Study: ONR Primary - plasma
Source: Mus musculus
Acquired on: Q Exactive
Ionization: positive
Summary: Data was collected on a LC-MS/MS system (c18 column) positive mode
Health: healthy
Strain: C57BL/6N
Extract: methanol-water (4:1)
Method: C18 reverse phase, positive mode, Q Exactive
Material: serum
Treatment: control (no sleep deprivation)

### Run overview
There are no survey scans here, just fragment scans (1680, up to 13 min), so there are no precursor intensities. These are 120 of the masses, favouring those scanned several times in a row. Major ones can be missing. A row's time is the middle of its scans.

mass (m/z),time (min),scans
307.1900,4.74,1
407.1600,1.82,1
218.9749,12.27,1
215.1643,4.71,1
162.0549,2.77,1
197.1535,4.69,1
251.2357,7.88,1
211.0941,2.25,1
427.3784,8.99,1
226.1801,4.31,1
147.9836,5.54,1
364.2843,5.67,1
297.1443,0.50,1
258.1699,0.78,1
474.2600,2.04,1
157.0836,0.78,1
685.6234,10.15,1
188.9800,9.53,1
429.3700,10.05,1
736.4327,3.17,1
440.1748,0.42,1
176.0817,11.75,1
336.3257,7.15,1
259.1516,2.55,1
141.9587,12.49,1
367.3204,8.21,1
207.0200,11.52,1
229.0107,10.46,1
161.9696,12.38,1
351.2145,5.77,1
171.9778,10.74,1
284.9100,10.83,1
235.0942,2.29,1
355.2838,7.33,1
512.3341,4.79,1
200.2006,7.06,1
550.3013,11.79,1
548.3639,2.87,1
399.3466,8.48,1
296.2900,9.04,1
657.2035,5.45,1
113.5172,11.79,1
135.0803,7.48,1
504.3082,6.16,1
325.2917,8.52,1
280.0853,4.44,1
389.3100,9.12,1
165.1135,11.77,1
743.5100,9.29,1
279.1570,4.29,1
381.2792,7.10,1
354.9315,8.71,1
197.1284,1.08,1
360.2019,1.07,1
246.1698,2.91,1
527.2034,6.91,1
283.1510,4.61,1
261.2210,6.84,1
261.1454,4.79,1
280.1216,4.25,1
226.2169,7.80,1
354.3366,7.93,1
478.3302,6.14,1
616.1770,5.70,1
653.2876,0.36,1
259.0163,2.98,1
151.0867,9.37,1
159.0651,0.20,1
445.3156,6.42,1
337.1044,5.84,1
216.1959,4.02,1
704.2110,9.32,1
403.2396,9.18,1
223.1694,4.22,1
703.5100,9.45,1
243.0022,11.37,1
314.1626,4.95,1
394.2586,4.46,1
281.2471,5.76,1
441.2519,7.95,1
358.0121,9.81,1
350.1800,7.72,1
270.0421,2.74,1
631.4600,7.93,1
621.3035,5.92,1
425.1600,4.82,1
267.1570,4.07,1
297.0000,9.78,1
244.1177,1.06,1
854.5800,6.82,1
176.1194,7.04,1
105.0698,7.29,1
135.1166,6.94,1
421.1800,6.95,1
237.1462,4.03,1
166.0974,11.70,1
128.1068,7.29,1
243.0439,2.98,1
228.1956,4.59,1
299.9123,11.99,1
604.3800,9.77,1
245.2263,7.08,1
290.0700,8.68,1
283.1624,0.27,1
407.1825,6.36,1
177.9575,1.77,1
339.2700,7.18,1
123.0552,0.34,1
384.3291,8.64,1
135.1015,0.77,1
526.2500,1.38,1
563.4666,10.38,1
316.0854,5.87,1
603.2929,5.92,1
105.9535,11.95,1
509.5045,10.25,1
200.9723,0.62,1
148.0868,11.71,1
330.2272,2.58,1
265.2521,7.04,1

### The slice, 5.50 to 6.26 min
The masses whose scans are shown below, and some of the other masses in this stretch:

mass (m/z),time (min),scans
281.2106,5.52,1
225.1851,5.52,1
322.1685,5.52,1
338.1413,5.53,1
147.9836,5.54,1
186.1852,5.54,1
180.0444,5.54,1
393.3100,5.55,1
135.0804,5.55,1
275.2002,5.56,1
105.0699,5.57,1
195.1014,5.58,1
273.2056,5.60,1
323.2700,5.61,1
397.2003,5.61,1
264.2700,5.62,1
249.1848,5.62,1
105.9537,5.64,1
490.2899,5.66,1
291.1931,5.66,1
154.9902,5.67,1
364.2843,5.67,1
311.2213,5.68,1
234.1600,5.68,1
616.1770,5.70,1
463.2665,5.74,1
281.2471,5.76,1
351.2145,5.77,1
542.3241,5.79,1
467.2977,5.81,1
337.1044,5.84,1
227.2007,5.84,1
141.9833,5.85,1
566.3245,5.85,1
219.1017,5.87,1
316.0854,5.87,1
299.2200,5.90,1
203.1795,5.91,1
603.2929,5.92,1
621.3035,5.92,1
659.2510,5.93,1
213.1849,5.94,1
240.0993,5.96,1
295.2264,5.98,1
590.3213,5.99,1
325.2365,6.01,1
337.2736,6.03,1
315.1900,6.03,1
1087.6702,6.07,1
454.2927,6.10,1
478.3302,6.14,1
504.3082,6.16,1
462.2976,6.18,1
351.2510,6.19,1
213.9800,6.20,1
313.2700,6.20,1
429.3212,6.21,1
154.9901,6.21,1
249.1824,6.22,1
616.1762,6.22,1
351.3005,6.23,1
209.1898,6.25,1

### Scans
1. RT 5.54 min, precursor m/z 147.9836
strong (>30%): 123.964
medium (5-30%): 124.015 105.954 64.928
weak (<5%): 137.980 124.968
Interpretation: Reads as inorganic or metal-containing ion.

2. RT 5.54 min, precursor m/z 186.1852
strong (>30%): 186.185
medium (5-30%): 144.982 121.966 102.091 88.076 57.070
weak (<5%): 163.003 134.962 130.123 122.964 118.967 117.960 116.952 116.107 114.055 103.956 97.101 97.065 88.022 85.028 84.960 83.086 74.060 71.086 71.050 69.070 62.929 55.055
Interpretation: [M+H]+ of C11H23NO; a weak lead is undecanamide, CCCCCCCCCCC(N)=O or something close to it.
Peak formulas, by exact mass:
- 186.185 = C11H24NO+ (precursor)
- 130.123 = C7H16NO+ loss of C4H8
- 116.107 = C6H14NO+ loss of C5H10
- 102.091 = C5H12NO+ loss of C6H12
- 97.101 = C7H13+ loss of C4H11NO
- 97.065 = C6H9O+
- 88.076 = C4H10NO+ loss of C7H14
- 83.086 = C6H11+
- 74.060 = C3H8NO+
- 71.086 = C5H11+
- 71.050 = C4H7O+
- 69.070 = C5H9+
- 57.070 = C4H9+
- 55.055 = C4H7+

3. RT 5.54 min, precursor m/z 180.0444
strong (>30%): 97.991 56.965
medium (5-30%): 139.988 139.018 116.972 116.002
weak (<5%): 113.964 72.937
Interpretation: Likely calcium adduct ion: CaC6H10N3O+.

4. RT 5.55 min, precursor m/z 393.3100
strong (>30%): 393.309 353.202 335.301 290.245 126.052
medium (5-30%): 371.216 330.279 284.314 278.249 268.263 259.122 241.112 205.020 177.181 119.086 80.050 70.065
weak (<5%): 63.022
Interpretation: Tentative composition C21H42N2NaO3+. A better scan would help confirm this.

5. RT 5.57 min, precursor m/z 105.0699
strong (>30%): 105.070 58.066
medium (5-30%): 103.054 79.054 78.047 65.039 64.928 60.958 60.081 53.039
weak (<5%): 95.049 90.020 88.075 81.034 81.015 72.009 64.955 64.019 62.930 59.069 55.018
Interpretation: Tentative composition C8H9+.

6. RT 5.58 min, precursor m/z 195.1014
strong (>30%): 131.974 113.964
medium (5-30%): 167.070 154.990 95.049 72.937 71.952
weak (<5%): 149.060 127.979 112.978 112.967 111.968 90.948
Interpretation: C11H15O3+; most likely C11H14O3 as [M+H]+. No structure assigned. Some main peaks are unassigned, so the spectrum may be mixed.

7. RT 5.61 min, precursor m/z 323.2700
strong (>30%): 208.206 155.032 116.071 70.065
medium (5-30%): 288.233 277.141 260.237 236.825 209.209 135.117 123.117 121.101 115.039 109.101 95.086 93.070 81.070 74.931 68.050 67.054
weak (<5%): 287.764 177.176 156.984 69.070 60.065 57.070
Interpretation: Small ions: 135.117 C10H15+, 123.117 C9H15+, 121.101 C9H13+, 116.071 C5H10NO2+, 115.039 C5H7O3+, 109.101 C8H13+, 95.086 C7H11+, 93.070 C7H9+, 81.070 C6H9+, 70.065 C4H8N+, 68.050 C4H6N+, 67.054 C5H7+. Commonly read as 70.065 (proline immonium), though other structures fit. Candidate ion formulas, none certain: C19H35N2O2+ 0.12. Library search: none.

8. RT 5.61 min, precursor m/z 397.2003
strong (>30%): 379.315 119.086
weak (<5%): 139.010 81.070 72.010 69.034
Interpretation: Tentative composition C24H29O5+.
Peak formulas, by exact mass:
- 119.086 = C9H11+
- 69.034 = C4H5O+

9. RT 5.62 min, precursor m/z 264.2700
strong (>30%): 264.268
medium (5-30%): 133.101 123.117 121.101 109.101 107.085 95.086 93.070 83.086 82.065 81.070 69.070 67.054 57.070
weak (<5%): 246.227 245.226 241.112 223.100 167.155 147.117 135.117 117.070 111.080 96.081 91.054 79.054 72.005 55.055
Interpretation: Small ions: 135.117 C10H15+, 123.117 C9H15+, 121.101 C9H13+, 109.101 C8H13+, 107.085 C8H11+, 96.081 C6H10N+, 95.086 C7H11+, 93.070 C7H9+, 83.086 C6H11+, 82.065 C5H8N+, 81.070 C6H9+, 79.054 C6H7+, 69.070 C5H9+, 67.054 C5H7+, 57.070 C4H9+, 55.055 C4H7+. No formula scored well. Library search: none.

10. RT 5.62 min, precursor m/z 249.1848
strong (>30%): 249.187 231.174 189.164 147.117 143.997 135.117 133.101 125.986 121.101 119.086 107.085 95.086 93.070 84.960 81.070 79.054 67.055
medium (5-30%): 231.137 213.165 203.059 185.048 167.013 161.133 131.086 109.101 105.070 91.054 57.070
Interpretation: Mass differences fit H2O to 231.174, 2 H2O to 213.165, C2H4O2 to 189.164. Small ions: 161.133 C12H17+, 147.117 C11H15+, 135.117 C10H15+, 133.101 C10H13+, 131.086 C10H11+, 121.101 C9H13+, 119.086 C9H11+, 109.101 C8H13+, 107.085 C8H11+, 105.070 C8H9+, 95.086 C7H11+, 93.070 C7H9+, 91.054 C7H7+, 81.070 C6H9+, 79.054 C6H7+, 67.055 C5H7+, 57.070 C4H9+. Commonly read as 91.054 (benzyl or tropylium), though other structures fit. No formula scored well. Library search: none.

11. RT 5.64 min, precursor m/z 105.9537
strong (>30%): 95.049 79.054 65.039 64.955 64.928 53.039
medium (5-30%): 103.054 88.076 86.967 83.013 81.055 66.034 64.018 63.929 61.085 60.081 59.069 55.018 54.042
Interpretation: No formula scored well. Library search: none.

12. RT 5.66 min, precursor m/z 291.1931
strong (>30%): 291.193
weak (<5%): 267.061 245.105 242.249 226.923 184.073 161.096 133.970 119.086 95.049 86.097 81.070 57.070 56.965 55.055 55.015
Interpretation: Small ions: 95.049 C6H7O+, 86.097 C5H12N+, 81.070 C6H9+, 57.070 C4H9+, 55.055 C4H7+. No formula scored well. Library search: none.

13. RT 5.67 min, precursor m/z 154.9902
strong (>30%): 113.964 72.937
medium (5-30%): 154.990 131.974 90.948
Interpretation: Reads as inorganic or metal-containing ion.

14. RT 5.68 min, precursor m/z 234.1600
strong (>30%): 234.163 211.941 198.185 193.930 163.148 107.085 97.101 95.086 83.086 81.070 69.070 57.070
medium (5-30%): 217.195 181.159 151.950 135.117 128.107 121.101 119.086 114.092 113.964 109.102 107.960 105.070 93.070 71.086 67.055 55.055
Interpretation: Mass differences fit HCl to 198.185. Small ions: 163.148 C12H19+, 135.117 C10H15+, 128.107 C7H14NO+, 121.101 C9H13+, 119.086 C9H11+, 114.092 C6H12NO+, 109.102 C8H13+, 107.085 C8H11+, 105.070 C8H9+, 97.101 C7H13+, 95.086 C7H11+, 93.070 C7H9+, 83.086 C6H11+, 81.070 C6H9+, 71.086 C5H11+, 69.070 C5H9+, 67.055 C5H7+, 57.070 C4H9+, 55.055 C4H7+. No formula scored well. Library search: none.

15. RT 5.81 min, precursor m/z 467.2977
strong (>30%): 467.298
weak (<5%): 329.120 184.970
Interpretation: Tentative composition C24H44NaO7+. Another ion of the same compound would help confirm this.

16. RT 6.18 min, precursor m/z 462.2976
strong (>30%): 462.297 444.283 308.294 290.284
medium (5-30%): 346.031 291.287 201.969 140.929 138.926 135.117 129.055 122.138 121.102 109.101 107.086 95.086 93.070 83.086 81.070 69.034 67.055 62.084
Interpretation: Likely the lipid LPE O-18:3 (C23H44NO6P, [M+H]+).
Peak formulas, by exact mass:
- 462.297 = C23H45NO6P+ (precursor)
- 308.294 = C20H38NO+
- 290.284 = C20H36N+
- 135.117 = C10H15+
- 129.055 = C6H9O3+
- 121.102 = C9H13+
- 109.101 = C8H13+
- 107.086 = C8H11+
- 95.086 = C7H11+
- 93.070 = C7H9+
- 83.086 = C6H11+
- 81.070 = C6H9+
- 69.034 = C4H5O+
- 67.055 = C5H7+

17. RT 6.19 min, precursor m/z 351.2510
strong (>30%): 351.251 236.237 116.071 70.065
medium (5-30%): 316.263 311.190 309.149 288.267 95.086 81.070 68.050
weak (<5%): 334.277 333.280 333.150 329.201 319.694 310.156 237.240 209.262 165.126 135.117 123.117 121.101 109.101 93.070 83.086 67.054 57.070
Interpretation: Small ions: 116.071 C5H10NO2+, 95.086 C7H11+, 81.070 C6H9+, 70.065 C4H8N+, 68.050 C4H6N+. Commonly read as 70.065 (proline immonium), though other structures fit. No formula scored well. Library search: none.

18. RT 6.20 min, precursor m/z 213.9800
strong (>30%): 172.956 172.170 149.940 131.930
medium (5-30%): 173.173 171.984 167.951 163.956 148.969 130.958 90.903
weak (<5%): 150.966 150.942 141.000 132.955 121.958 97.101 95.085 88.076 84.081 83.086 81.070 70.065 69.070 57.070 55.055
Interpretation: Reads as inorganic or metal-containing ion. A better scan would help confirm this.

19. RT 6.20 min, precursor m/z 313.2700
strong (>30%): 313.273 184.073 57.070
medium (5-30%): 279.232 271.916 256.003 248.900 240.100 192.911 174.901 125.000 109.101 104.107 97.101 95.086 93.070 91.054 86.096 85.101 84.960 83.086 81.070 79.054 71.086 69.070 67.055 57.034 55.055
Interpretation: Small ions: 109.101 C8H13+, 104.107 C5H14NO+, 97.101 C7H13+, 95.086 C7H11+, 93.070 C7H9+, 91.054 C7H7+, 86.096 C5H12N+, 85.101 C6H13+, 83.086 C6H11+, 81.070 C6H9+, 79.054 C6H7+, 71.086 C5H11+, 69.070 C5H9+, 67.055 C5H7+, 57.070 C4H9+, 57.034 C3H5O+, 55.055 C4H7+. Commonly read as 104.107 (choline), 91.054 (benzyl or tropylium), though other structures fit. No formula scored well. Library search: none.

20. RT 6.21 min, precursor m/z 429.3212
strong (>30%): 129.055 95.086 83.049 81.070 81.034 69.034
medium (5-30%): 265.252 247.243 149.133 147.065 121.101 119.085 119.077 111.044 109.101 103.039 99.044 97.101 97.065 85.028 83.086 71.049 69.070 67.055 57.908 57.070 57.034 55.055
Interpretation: [M+H]+ of C24H44O6; a weak lead is Sorbitan monooleate, CCCCCCCCC=CCCCCCCCC(=O)OCC(O)C1OCC(O)C1O or something close to it.
Structure candidates for C24H44O6 [M+H]+, most likely first:
- Sorbitan monooleate, CCCCCCCCC=CCCCCCCCC(=O)OCC(O)C1OCC(O)C1O: 0.38
- CCCCCCCCC=CCCCCCCCC(=O)OC(CO)C1OCC(O)C1O: 0.05
- not listed: 0.57
Peak formulas, by exact mass:
- 265.252 = C18H33O+
- 247.243 = C18H31+
- 149.133 = C11H17+
- 147.065 = C6H11O4+
- 129.055 = C6H9O3+
- 121.101 = C9H13+
- 119.085 = C9H11+
- 111.044 = C6H7O2+
- 109.101 = C8H13+
- 103.039 = C4H7O3+
- 99.044 = C5H7O2+
- 97.101 = C7H13+
- 97.065 = C6H9O+
- 95.086 = C7H11+
- 85.028 = C4H5O2+
- 83.086 = C6H11+
- 83.049 = C5H7O+
- 81.070 = C6H9+
- 81.034 = C5H5O+
- 71.049 = C4H7O+
- 69.070 = C5H9+
- 69.034 = C4H5O+
- 67.055 = C5H7+
- 57.070 = C4H9+
- 57.034 = C3H5O+
- 55.055 = C4H7+

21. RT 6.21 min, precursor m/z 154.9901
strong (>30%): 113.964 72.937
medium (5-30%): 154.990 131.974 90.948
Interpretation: Reads as inorganic or metal-containing ion.

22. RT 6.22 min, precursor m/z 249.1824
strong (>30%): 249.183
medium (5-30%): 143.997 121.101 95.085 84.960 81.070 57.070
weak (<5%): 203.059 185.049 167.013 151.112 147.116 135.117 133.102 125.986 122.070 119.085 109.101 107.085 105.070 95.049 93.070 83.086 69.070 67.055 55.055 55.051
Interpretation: C14H26NaO2+; most likely C14H26O2 as [M+Na]+. No structure assigned. Another ion of the same compound would help confirm this.
Peak formulas, by exact mass:
- 249.183 = C14H26NaO2+ (precursor)
- 151.112 = C10H15O+
- 147.116 = C11H15+
- 135.117 = C10H15+
- 133.102 = C10H13+
- 121.101 = C9H13+
- 119.085 = C9H11+
- 109.101 = C8H13+
- 107.085 = C8H11+
- 105.070 = C8H9+
- 95.085 = C7H11+
- 95.049 = C6H7O+
- 93.070 = C7H9+
- 83.086 = C6H11+
- 81.070 = C6H9+
- 69.070 = C5H9+
- 67.055 = C5H7+
- 57.070 = C4H9+
- 55.055 = C4H7+

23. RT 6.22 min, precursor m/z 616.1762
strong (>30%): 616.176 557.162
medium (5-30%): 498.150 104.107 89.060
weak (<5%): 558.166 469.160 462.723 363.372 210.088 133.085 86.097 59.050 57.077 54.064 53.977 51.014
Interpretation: Small ions: 104.107 C5H14NO+, 89.060 C4H9O2+, 86.097 C5H12N+, 59.050 C3H7O+. Commonly read as 104.107 (choline), though other structures fit. Candidate ion formulas, none certain: C28H30N3O13+ 0.20. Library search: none.

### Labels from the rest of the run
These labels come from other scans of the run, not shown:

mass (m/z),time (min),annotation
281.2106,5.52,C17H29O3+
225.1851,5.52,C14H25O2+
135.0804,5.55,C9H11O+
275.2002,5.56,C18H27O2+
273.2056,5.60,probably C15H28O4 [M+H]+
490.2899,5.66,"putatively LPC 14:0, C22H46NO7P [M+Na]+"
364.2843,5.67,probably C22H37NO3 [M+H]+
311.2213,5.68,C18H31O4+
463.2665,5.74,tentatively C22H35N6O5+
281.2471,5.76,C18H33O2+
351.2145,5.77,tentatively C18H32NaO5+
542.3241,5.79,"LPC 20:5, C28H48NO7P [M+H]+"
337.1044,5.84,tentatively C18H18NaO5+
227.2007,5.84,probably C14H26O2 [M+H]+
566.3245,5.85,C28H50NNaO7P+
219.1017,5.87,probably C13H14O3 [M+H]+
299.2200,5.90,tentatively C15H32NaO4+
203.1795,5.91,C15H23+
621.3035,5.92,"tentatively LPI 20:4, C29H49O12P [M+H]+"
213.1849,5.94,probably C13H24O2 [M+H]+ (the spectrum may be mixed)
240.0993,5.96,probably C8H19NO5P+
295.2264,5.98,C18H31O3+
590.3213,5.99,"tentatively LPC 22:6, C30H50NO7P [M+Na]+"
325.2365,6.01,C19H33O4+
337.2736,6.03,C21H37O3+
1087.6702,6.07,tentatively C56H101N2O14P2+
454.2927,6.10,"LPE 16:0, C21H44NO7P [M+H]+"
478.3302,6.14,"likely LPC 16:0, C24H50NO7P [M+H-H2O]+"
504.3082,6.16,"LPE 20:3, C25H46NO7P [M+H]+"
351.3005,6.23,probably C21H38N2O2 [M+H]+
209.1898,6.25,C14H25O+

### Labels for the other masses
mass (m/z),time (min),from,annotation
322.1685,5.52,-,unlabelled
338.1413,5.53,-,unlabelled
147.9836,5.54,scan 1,probably an inorganic or metal-containing ion
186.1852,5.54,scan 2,"tentatively undecanamide or an isomer, C11H23NO [M+H]+"
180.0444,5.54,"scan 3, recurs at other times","probably a calcium adduct ion (perhaps background, or a peak's tail)"
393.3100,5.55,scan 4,tentatively C21H42N2NaO3+
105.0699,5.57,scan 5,tentatively C8H9+
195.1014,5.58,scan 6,probably C11H14O3 [M+H]+ (the spectrum may be mixed)
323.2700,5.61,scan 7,unlabelled
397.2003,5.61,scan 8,tentatively C24H29O5+
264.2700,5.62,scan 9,unlabelled
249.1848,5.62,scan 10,unlabelled
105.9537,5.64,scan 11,unlabelled
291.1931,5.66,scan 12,unlabelled
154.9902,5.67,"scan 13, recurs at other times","probably an inorganic or metal-containing ion (perhaps background, or a peak's tail)"
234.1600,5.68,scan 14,unlabelled
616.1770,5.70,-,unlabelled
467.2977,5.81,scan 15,tentatively C24H44NaO7+
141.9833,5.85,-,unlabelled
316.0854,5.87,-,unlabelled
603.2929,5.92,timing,probably [M+H-H2O]+ of the molecule that gives 621.3035 (tentatively LPI 20:4)
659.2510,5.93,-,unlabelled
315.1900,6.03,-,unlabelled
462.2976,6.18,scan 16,"likely LPE O-18:3, C23H44NO6P [M+H]+"
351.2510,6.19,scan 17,unlabelled
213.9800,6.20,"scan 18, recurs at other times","probably an inorganic or metal-containing ion (perhaps background, or a peak's tail)"
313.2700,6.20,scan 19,unlabelled
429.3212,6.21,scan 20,"tentatively Sorbitan monooleate or an isomer, C24H44O6 [M+H]+, usually a lab contaminant"
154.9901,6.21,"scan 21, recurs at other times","probably an inorganic or metal-containing ion (perhaps background, or a peak's tail)"
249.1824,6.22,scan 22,probably C14H26O2 [M+Na]+
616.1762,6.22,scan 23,unlabelled

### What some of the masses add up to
- At 5.92 min, 2 masses probably come from one molecule, tentatively LPI 20:4 (C29H49O12P): 621.3035 [M+H]+ and 603.2929 [M+H-H2O]+.